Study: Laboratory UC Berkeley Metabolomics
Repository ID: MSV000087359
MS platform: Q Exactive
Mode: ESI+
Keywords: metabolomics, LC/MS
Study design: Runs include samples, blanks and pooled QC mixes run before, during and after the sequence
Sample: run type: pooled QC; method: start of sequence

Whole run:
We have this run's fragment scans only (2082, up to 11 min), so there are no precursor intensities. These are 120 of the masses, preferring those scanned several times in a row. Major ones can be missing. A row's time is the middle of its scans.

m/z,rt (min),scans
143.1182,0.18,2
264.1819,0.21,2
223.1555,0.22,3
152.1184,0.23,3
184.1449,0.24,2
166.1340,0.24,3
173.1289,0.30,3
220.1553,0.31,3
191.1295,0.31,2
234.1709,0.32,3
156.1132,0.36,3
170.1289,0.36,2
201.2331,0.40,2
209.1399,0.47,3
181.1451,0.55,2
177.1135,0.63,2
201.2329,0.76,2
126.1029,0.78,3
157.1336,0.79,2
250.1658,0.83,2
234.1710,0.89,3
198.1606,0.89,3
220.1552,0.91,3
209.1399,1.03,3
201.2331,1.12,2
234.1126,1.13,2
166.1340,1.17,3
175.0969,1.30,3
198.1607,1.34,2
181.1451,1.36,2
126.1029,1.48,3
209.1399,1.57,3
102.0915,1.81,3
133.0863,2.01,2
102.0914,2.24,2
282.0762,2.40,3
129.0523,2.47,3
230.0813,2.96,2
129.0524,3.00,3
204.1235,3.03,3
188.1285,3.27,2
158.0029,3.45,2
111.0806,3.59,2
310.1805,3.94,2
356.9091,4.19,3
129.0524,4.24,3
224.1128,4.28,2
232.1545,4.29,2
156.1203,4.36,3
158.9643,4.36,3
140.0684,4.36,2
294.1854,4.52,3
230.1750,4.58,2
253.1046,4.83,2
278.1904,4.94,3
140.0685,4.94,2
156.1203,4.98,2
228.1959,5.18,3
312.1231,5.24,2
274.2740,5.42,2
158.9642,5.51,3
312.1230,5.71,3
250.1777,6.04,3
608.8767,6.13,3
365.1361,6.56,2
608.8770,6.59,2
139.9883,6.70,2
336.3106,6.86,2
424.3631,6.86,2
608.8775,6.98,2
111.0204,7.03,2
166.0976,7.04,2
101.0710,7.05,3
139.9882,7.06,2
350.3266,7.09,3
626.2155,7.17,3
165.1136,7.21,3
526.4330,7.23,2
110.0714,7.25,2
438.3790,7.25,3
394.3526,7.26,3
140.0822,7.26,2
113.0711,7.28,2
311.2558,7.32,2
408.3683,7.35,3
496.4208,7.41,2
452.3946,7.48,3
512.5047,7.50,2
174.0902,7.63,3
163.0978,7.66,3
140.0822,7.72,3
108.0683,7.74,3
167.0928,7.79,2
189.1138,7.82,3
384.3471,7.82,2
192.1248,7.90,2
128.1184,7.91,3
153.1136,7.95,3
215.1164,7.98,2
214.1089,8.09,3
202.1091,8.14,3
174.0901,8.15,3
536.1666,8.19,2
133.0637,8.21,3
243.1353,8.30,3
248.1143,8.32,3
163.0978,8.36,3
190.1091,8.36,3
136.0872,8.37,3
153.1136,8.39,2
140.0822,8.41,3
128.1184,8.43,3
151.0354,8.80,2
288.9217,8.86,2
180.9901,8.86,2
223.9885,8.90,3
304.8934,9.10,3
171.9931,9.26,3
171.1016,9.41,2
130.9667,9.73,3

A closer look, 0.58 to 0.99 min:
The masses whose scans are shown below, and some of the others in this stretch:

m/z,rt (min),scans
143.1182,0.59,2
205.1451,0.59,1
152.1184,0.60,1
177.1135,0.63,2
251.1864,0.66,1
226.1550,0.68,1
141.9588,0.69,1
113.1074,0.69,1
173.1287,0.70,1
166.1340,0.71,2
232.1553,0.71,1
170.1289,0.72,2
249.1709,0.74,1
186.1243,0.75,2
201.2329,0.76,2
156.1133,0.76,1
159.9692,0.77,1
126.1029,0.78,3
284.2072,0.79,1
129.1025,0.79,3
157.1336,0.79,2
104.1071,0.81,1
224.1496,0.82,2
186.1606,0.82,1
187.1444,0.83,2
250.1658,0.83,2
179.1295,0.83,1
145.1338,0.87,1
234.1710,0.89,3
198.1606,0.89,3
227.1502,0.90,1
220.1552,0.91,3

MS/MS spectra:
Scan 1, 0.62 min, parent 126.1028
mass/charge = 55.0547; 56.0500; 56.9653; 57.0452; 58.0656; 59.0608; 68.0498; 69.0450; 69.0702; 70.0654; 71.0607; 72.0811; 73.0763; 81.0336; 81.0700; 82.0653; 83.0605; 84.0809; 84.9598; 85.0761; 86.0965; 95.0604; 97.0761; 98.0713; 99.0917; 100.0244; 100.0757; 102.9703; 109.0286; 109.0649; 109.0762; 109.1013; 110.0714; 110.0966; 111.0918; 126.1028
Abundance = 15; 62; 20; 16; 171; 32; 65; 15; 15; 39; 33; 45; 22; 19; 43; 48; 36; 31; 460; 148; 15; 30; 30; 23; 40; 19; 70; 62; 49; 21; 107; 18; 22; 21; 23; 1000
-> Tentative composition C6H12N3+.

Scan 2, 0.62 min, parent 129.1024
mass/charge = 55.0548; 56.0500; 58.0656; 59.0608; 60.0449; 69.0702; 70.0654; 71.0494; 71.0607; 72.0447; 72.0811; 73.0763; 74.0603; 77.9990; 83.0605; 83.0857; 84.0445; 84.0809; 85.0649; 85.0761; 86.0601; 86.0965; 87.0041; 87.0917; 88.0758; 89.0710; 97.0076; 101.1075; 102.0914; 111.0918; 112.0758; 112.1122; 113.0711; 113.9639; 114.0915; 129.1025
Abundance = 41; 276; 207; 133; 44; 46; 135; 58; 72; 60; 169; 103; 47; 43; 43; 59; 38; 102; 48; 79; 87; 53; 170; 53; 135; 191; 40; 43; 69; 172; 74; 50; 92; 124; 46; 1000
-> Ion formula C6H13N2O+; adduct and structure open. Estimated probability 0.99.
Annotated peaks: 55.0548 C4H7+ loss of C2H6N2O | 56.0500 C3H6N+ loss of C3H7NO | 58.0656 C3H8N+ loss of C3H5NO | 59.0608 C2H7N2+ loss of C4H6O | 60.0449 C2H6NO+ loss of C4H7N | 69.0702 C5H9+ loss of CH4N2O | 70.0654 C4H8N+ loss of C2H5NO | 71.0494 C4H7O+ loss of C2H6N2 | 71.0607 C3H7N2+ loss of C3H6O | 72.0447 C3H6NO+ loss of C3H7N | 72.0811 C4H10N+ loss of C2H3NO | 73.0763 C3H9N2+ loss of C3H4O | 74.0603 C3H8NO+ loss of C3H5N | 83.0605 C4H7N2+ loss of C2H6O | 84.0445 C4H6NO+ loss of C2H7N | 84.0809 C5H10N+ loss of CH3NO | 85.0649 C5H9O+ loss of CH4N2 | 85.0761 C4H9N2+ loss of C2H4O | 86.0601 C4H8NO+ loss of C2H5N | 86.0965 C5H12N+ loss of HNCO | 87.0917 C4H11N2+ loss of C2H2O | 88.0758 C4H10NO+ loss of C2H3N | 89.0710 C3H9N2O+ loss of C3H4 | 101.1075 C5H13N2+ loss of CO | 102.0914 C5H12NO+ loss of HCN | 111.0918 C6H11N2+ loss of H2O | 112.0758 C6H10NO+ loss of NH3 | 113.0711 C5H9N2O+ loss of CH4 | 129.1025 C6H13N2O+ (precursor)

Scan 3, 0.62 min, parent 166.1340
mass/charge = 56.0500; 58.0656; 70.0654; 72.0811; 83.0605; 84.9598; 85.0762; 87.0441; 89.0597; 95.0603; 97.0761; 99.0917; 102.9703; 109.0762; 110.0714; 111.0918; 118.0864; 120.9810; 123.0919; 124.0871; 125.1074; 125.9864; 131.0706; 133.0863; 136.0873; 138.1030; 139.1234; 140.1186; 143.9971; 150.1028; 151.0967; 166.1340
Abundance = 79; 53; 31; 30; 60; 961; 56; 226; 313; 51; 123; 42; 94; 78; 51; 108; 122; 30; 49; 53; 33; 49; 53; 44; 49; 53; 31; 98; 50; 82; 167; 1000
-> Tentative composition C9H16N3+. This spectrum alone may not be enough to confirm it. Much of the strong signal is not assigned to this ion.

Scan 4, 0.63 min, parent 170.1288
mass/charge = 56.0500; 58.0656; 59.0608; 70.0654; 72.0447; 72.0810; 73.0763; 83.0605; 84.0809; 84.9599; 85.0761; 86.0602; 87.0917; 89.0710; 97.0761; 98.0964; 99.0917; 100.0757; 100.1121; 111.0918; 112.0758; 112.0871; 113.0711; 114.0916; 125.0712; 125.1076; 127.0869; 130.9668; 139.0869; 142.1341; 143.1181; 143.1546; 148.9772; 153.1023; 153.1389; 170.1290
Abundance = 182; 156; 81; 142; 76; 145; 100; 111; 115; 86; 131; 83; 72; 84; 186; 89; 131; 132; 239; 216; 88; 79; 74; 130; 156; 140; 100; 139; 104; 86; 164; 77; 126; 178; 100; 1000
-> Ion formula C8H16N3O+; adduct and structure open. Estimated probability 0.97.
Annotated peaks: 56.0500 C3H6N+ | 58.0656 C3H8N+ | 59.0608 C2H7N2+ | 70.0654 C4H8N+ | 72.0447 C3H6NO+ loss of C5H10N2 | 72.0810 C4H10N+ loss of C4H6N2O | 73.0763 C3H9N2+ loss of C5H7NO | 83.0605 C4H7N2+ loss of C4H9NO | 84.0809 C5H10N+ loss of C3H6N2O | 85.0761 C4H9N2+ loss of C4H7NO | 86.0602 C4H8NO+ loss of C4H8N2 | 87.0917 C4H11N2+ loss of C4H5NO | 89.0710 C3H9N2O+ loss of C5H7N | 97.0761 C5H9N2+ loss of C3H7NO | 98.0964 C6H12N+ loss of C2H4N2O | 99.0917 C5H11N2+ loss of C3H5NO | 100.0757 C5H10NO+ loss of C3H6N2 | 100.1121 C6H14N+ loss of C2H2N2O | 111.0918 C6H11N2+ loss of C2H5NO | 112.0758 C6H10NO+ loss of C2H6N2 | 112.0871 C5H10N3+ loss of C3H6O | 113.0711 C5H9N2O+ loss of C3H7N | 114.0916 C6H12NO+ loss of C2H4N2 | 125.0712 C6H9N2O+ loss of C2H7N | 125.1076 C7H13N2+ loss of CH3NO | 127.0869 C6H11N2O+ loss of C2H5N | 139.0869 C7H11N2O+ loss of CH5N | 142.1341 C7H16N3+ loss of CO | 143.1181 C7H15N2O+ loss of HCN | 153.1023 C8H13N2O+ loss of NH3 | 170.1290 C8H16N3O+ (precursor)

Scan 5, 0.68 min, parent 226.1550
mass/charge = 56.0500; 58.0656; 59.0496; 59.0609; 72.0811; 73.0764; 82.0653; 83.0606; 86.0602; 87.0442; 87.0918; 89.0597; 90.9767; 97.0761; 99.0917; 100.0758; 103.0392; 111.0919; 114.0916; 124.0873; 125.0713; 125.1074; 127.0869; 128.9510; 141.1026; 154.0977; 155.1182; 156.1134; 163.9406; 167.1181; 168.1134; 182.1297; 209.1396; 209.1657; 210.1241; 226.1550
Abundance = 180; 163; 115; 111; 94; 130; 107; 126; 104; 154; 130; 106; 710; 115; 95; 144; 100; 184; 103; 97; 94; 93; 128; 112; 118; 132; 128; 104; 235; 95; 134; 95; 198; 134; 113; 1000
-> Tentative composition C11H20N3O2+. This spectrum alone may not be enough to confirm it. Estimated probability 0.73.
Annotated peaks: 56.0500 C3H6N+ | 58.0656 C3H8N+ | 59.0496 C3H7O+ | 59.0609 C2H7N2+ | 72.0811 C4H10N+ | 73.0764 C3H9N2+ | 82.0653 C5H8N+ | 83.0606 C4H7N2+ | 86.0602 C4H8NO+ | 87.0442 C4H7O2+ | 87.0918 C4H11N2+ | 97.0761 C5H9N2+ | 99.0917 C5H11N2+ | 100.0758 C5H10NO+ | 111.0919 C6H11N2+ | 114.0916 C6H12NO+ | 124.0873 C6H10N3+ | 125.0713 C6H9N2O+ | 125.1074 C7H13N2+ | 127.0869 C6H11N2O+ loss of C5H9NO | 141.1026 C7H13N2O+ loss of C4H7NO | 154.0977 C7H12N3O+ loss of C4H8O | 155.1182 C8H15N2O+ loss of C3H5NO | 156.1134 C7H14N3O+ loss of C4H6O | 167.1181 C9H15N2O+ loss of C2H5NO | 168.1134 C8H14N3O+ loss of C3H6O | 182.1297 C9H16N3O+ loss of C2H4O | 210.1241 C10H16N3O2+ loss of CH4 | 226.1550 C11H20N3O2+ (precursor)

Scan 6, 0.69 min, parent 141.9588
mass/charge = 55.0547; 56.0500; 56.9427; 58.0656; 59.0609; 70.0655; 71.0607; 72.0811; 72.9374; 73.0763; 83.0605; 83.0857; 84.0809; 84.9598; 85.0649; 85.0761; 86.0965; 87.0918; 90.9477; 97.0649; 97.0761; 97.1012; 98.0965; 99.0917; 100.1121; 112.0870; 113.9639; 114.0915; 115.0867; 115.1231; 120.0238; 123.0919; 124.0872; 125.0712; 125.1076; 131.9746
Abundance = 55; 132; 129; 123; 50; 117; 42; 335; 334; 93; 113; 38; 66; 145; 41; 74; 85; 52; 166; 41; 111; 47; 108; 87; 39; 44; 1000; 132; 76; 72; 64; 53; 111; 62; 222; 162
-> Probably not a sample metabolite as such: iron adduct ion, FeC3H4NO2+. A better scan would help confirm this. Estimated probability 0.95.

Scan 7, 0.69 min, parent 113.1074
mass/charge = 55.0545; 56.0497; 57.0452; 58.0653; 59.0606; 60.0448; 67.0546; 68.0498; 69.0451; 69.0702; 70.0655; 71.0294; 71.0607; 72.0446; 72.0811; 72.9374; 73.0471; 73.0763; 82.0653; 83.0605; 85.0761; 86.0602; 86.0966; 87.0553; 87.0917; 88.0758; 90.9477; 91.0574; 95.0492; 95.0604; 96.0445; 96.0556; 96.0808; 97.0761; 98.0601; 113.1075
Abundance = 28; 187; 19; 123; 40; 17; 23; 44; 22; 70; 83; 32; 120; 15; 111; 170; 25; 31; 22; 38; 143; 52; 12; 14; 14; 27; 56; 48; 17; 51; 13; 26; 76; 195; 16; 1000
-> Ion formula C6H13N2+; adduct and structure open. Estimated probability 0.97.
Annotated peaks: 55.0545 C4H7+ loss of C2H6N2 | 56.0497 C3H6N+ loss of C3H7N | 57.0452 C2H5N2+ loss of C4H8 | 58.0653 C3H8N+ loss of C3H5N | 59.0606 C2H7N2+ loss of C4H6 | 67.0546 C5H7+ loss of CH6N2 | 68.0498 C4H6N+ loss of C2H7N | 69.0451 C3H5N2+ loss of C3H8 | 69.0702 C5H9+ loss of CH4N2 | 70.0655 C4H8N+ loss of C2H5N | 71.0607 C3H7N2+ loss of C3H6 | 72.0811 C4H10N+ loss of C2H3N | 73.0763 C3H9N2+ loss of C3H4 | 82.0653 C5H8N+ loss of CH5N | 83.0605 C4H7N2+ loss of C2H6 | 85.0761 C4H9N2+ loss of C2H4 | 86.0966 C5H12N+ loss of HCN | 87.0917 C4H11N2+ loss of C2H2 | 96.0808 C6H10N+ loss of NH3 | 97.0761 C5H9N2+ loss of CH4 | 113.1075 C6H13N2+ (precursor)

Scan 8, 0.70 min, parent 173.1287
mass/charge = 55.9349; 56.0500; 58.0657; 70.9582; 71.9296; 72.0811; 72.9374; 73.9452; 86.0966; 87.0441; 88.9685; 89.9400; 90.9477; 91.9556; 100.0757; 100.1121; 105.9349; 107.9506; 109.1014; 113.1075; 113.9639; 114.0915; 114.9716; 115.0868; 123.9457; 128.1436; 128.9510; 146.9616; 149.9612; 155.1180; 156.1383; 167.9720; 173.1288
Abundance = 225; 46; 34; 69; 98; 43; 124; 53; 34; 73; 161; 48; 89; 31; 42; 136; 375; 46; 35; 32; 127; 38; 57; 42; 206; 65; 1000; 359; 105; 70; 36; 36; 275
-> Tentative composition C8H17N2O2+. This spectrum alone may not be enough to confirm it. Much of the strong signal is not assigned to this ion.

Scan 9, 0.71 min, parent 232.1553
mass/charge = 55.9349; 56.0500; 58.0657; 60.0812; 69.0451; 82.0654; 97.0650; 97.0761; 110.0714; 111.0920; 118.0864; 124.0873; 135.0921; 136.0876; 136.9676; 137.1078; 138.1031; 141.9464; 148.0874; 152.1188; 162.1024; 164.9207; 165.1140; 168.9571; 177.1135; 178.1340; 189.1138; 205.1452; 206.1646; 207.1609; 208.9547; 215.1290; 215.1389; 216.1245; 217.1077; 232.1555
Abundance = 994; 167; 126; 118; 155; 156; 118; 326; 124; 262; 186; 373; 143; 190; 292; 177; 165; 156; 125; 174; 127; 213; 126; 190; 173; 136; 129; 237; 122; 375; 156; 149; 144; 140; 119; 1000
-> Precursor loses NH3 to 215.1290, HCN to 205.1452. Small ions: 165.1140 C8H13N4+, 162.1024 C9H12N3+, 152.1188 C8H14N3+, 148.0874 C8H10N3+, 138.1031 C7H12N3+, 137.1078 C8H13N2+, 135.0921 C8H11N2+, 124.0873 C6H10N3+, 118.0864 C5H12NO2+, 111.0920 C6H11N2+, 110.0714 C5H8N3+, 97.0761 C5H9N2+, 97.0650 C6H9O+, 82.0654 C5H8N+, 69.0451 C3H5N2+, 60.0812 C3H10N+, 58.0657 C3H8N+, 56.0500 C3H6N+.

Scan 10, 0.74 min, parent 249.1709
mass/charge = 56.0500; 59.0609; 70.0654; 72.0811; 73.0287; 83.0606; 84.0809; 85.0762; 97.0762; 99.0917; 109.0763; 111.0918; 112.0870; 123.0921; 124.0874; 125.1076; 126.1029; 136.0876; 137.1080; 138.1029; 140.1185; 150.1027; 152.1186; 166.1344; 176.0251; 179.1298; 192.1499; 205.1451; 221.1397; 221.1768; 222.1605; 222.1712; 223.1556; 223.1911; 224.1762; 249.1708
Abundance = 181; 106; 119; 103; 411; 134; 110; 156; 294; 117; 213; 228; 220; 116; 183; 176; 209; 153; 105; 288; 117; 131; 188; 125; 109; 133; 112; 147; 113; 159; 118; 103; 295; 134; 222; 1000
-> Precursor loses HCN to 222.1605, CO to 221.1768, C2H4 to 221.1397. Small ions: 166.1344 C9H16N3+, 152.1186 C8H14N3+, 150.1027 C8H12N3+, 140.1185 C7H14N3+, 138.1029 C7H12N3+, 137.1080 C8H13N2+, 126.1029 C6H12N3+, 125.1076 C7H13N2+, 124.0874 C6H10N3+, 123.0921 C7H11N2+, 112.0870 C5H10N3+, 111.0918 C6H11N2+, 109.0763 C6H9N2+, 99.0917 C5H11N2+, 97.0762 C5H9N2+, 85.0762 C4H9N2+, 84.0809 C5H10N+, 83.0606 C4H7N2+, 73.0287 C3H5O2+, 72.0811 C4H10N+, 70.0654 C4H8N+, 59.0609 C2H7N2+, 56.0500 C3H6N+. Often a marker: 84.0809 (lysine or pipecolate immonium), 70.0654 (proline immonium); isomers are possible.

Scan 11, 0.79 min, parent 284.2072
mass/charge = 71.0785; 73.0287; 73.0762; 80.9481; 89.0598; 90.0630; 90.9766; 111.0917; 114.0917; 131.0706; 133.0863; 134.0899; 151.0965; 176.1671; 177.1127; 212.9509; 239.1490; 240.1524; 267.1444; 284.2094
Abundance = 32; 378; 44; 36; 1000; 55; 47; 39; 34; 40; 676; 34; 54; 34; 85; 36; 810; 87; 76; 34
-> Likely formula C12H26O6 ([M+NH4]+, ion C12H30NO6+). Estimated probability 0.91. Class: Organooxygen compounds.
Annotated peaks: 73.0287 C3H5O2+ | 89.0598 C4H9O2+ | 133.0863 C6H13O3+ | 151.0965 C6H15O4+ | 239.1490 C10H23O6+ loss of C2H7N | 284.2094 C12H30NO6+ (precursor)
Possible structures for C12H26O6 [M+NH4]+ (probability): 3,6,9,12,15-Pentaoxaheptadecan-1-ol, CCOCCOCCOCCOCCOCCO 33% | other 67%

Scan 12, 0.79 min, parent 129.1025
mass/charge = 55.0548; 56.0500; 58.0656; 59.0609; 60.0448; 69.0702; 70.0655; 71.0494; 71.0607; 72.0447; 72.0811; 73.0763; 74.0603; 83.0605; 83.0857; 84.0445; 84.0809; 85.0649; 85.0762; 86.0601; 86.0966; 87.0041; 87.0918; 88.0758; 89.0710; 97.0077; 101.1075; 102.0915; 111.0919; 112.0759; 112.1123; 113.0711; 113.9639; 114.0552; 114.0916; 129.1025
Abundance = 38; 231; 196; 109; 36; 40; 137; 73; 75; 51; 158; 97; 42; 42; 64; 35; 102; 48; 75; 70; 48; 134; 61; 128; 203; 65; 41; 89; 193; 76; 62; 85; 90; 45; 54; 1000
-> Ion formula C6H13N2O+; adduct and structure open. Estimated probability 0.99.
Annotated peaks: 55.0548 C4H7+ loss of C2H6N2O | 56.0500 C3H6N+ loss of C3H7NO | 58.0656 C3H8N+ loss of C3H5NO | 59.0609 C2H7N2+ loss of C4H6O | 60.0448 C2H6NO+ loss of C4H7N | 69.0702 C5H9+ loss of CH4N2O | 70.0655 C4H8N+ loss of C2H5NO | 71.0494 C4H7O+ loss of C2H6N2 | 71.0607 C3H7N2+ loss of C3H6O | 72.0447 C3H6NO+ loss of C3H7N | 72.0811 C4H10N+ loss of C2H3NO | 73.0763 C3H9N2+ loss of C3H4O | 74.0603 C3H8NO+ loss of C3H5N | 83.0605 C4H7N2+ loss of C2H6O | 84.0445 C4H6NO+ loss of C2H7N | 84.0809 C5H10N+ loss of CH3NO | 85.0649 C5H9O+ loss of CH4N2 | 85.0762 C4H9N2+ loss of C2H4O | 86.0601 C4H8NO+ loss of C2H5N | 86.0966 C5H12N+ loss of HNCO | 87.0918 C4H11N2+ loss of C2H2O | 88.0758 C4H10NO+ loss of C2H3N | 89.0710 C3H9N2O+ loss of C3H4 | 101.1075 C5H13N2+ loss of CO | 102.0915 C5H12NO+ loss of HCN | 111.0919 C6H11N2+ loss of H2O | 112.0759 C6H10NO+ loss of NH3 | 113.0711 C5H9N2O+ loss of CH4 | 129.1025 C6H13N2O+ (precursor)

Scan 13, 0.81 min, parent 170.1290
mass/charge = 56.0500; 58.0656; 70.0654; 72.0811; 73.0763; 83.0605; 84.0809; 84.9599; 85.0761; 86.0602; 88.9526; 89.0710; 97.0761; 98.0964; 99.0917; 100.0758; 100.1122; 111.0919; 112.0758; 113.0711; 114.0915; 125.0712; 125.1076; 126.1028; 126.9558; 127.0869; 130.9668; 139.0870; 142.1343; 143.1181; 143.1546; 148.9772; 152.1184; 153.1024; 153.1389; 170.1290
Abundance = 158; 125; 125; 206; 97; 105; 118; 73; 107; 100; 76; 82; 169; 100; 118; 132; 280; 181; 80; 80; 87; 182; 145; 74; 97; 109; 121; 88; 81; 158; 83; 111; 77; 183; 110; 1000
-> Ion formula C8H16N3O+; adduct and structure open. Estimated probability 0.97.
Annotated peaks: 56.0500 C3H6N+ | 58.0656 C3H8N+ | 70.0654 C4H8N+ | 72.0811 C4H10N+ loss of C4H6N2O | 73.0763 C3H9N2+ loss of C5H7NO | 83.0605 C4H7N2+ loss of C4H9NO | 84.0809 C5H10N+ loss of C3H6N2O | 85.0761 C4H9N2+ loss of C4H7NO | 86.0602 C4H8NO+ loss of C4H8N2 | 89.0710 C3H9N2O+ loss of C5H7N | 97.0761 C5H9N2+ loss of C3H7NO | 98.0964 C6H12N+ loss of C2H4N2O | 99.0917 C5H11N2+ loss of C3H5NO | 100.0758 C5H10NO+ loss of C3H6N2 | 100.1122 C6H14N+ loss of C2H2N2O | 111.0919 C6H11N2+ loss of C2H5NO | 112.0758 C6H10NO+ loss of C2H6N2 | 113.0711 C5H9N2O+ loss of C3H7N | 114.0915 C6H12NO+ loss of C2H4N2 | 125.0712 C6H9N2O+ loss of C2H7N | 125.1076 C7H13N2+ loss of CH3NO | 126.1028 C6H12N3+ loss of C2H4O | 127.0869 C6H11N2O+ loss of C2H5N | 139.0870 C7H11N2O+ loss of CH5N | 142.1343 C7H16N3+ loss of CO | 143.1181 C7H15N2O+ loss of HCN | 152.1184 C8H14N3+ loss of H2O | 153.1024 C8H13N2O+ loss of NH3 | 170.1290 C8H16N3O+ (precursor)

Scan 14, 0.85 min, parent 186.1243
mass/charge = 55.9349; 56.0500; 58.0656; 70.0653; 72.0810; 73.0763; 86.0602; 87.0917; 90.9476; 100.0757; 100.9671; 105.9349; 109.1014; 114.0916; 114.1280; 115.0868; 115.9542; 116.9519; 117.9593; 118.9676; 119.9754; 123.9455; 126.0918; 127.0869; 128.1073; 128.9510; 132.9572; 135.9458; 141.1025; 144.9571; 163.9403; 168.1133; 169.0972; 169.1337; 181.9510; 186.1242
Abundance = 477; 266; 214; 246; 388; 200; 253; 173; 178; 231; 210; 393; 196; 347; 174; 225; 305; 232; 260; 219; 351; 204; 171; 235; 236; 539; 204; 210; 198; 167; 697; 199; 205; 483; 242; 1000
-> Tentative composition C8H16N3O2+. This ion alone may not settle the call.

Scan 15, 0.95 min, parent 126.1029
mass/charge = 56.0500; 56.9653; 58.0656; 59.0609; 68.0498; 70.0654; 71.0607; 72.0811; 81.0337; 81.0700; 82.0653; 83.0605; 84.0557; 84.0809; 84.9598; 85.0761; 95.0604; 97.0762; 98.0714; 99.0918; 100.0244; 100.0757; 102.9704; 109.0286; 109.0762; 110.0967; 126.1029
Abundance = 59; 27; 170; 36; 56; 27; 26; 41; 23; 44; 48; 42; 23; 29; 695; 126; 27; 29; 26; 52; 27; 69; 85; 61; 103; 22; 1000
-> Likely formula C6H11N3 ([M+H]+, ion C6H12N3+).

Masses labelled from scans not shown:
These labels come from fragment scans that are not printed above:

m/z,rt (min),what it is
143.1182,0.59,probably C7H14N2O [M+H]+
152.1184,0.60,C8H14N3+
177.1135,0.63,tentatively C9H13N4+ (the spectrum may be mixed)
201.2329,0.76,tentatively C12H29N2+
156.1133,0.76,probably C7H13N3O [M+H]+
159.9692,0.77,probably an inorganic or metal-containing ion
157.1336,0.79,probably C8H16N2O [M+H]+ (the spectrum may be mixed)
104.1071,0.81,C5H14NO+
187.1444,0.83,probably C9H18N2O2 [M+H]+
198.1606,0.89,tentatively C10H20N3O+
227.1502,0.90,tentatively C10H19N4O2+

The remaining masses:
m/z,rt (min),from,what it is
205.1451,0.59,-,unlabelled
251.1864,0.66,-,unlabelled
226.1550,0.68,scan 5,tentatively C11H20N3O2+
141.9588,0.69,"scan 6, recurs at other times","probably an iron adduct ion (perhaps background, or a peak's tail)"
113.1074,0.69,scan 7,C6H13N2+
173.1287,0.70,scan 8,tentatively C8H17N2O2+ (the spectrum may be mixed)
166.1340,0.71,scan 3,tentatively C9H16N3+ (the spectrum may be mixed)
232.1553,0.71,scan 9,unlabelled
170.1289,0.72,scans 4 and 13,C8H16N3O+
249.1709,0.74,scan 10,unlabelled
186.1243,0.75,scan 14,tentatively C8H16N3O2+
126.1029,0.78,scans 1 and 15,probably C6H11N3 [M+H]+
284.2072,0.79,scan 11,probably C12H26O6 [M+NH4]+
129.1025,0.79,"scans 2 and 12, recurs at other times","C6H13N2O+ (perhaps background, or a peak's tail)"
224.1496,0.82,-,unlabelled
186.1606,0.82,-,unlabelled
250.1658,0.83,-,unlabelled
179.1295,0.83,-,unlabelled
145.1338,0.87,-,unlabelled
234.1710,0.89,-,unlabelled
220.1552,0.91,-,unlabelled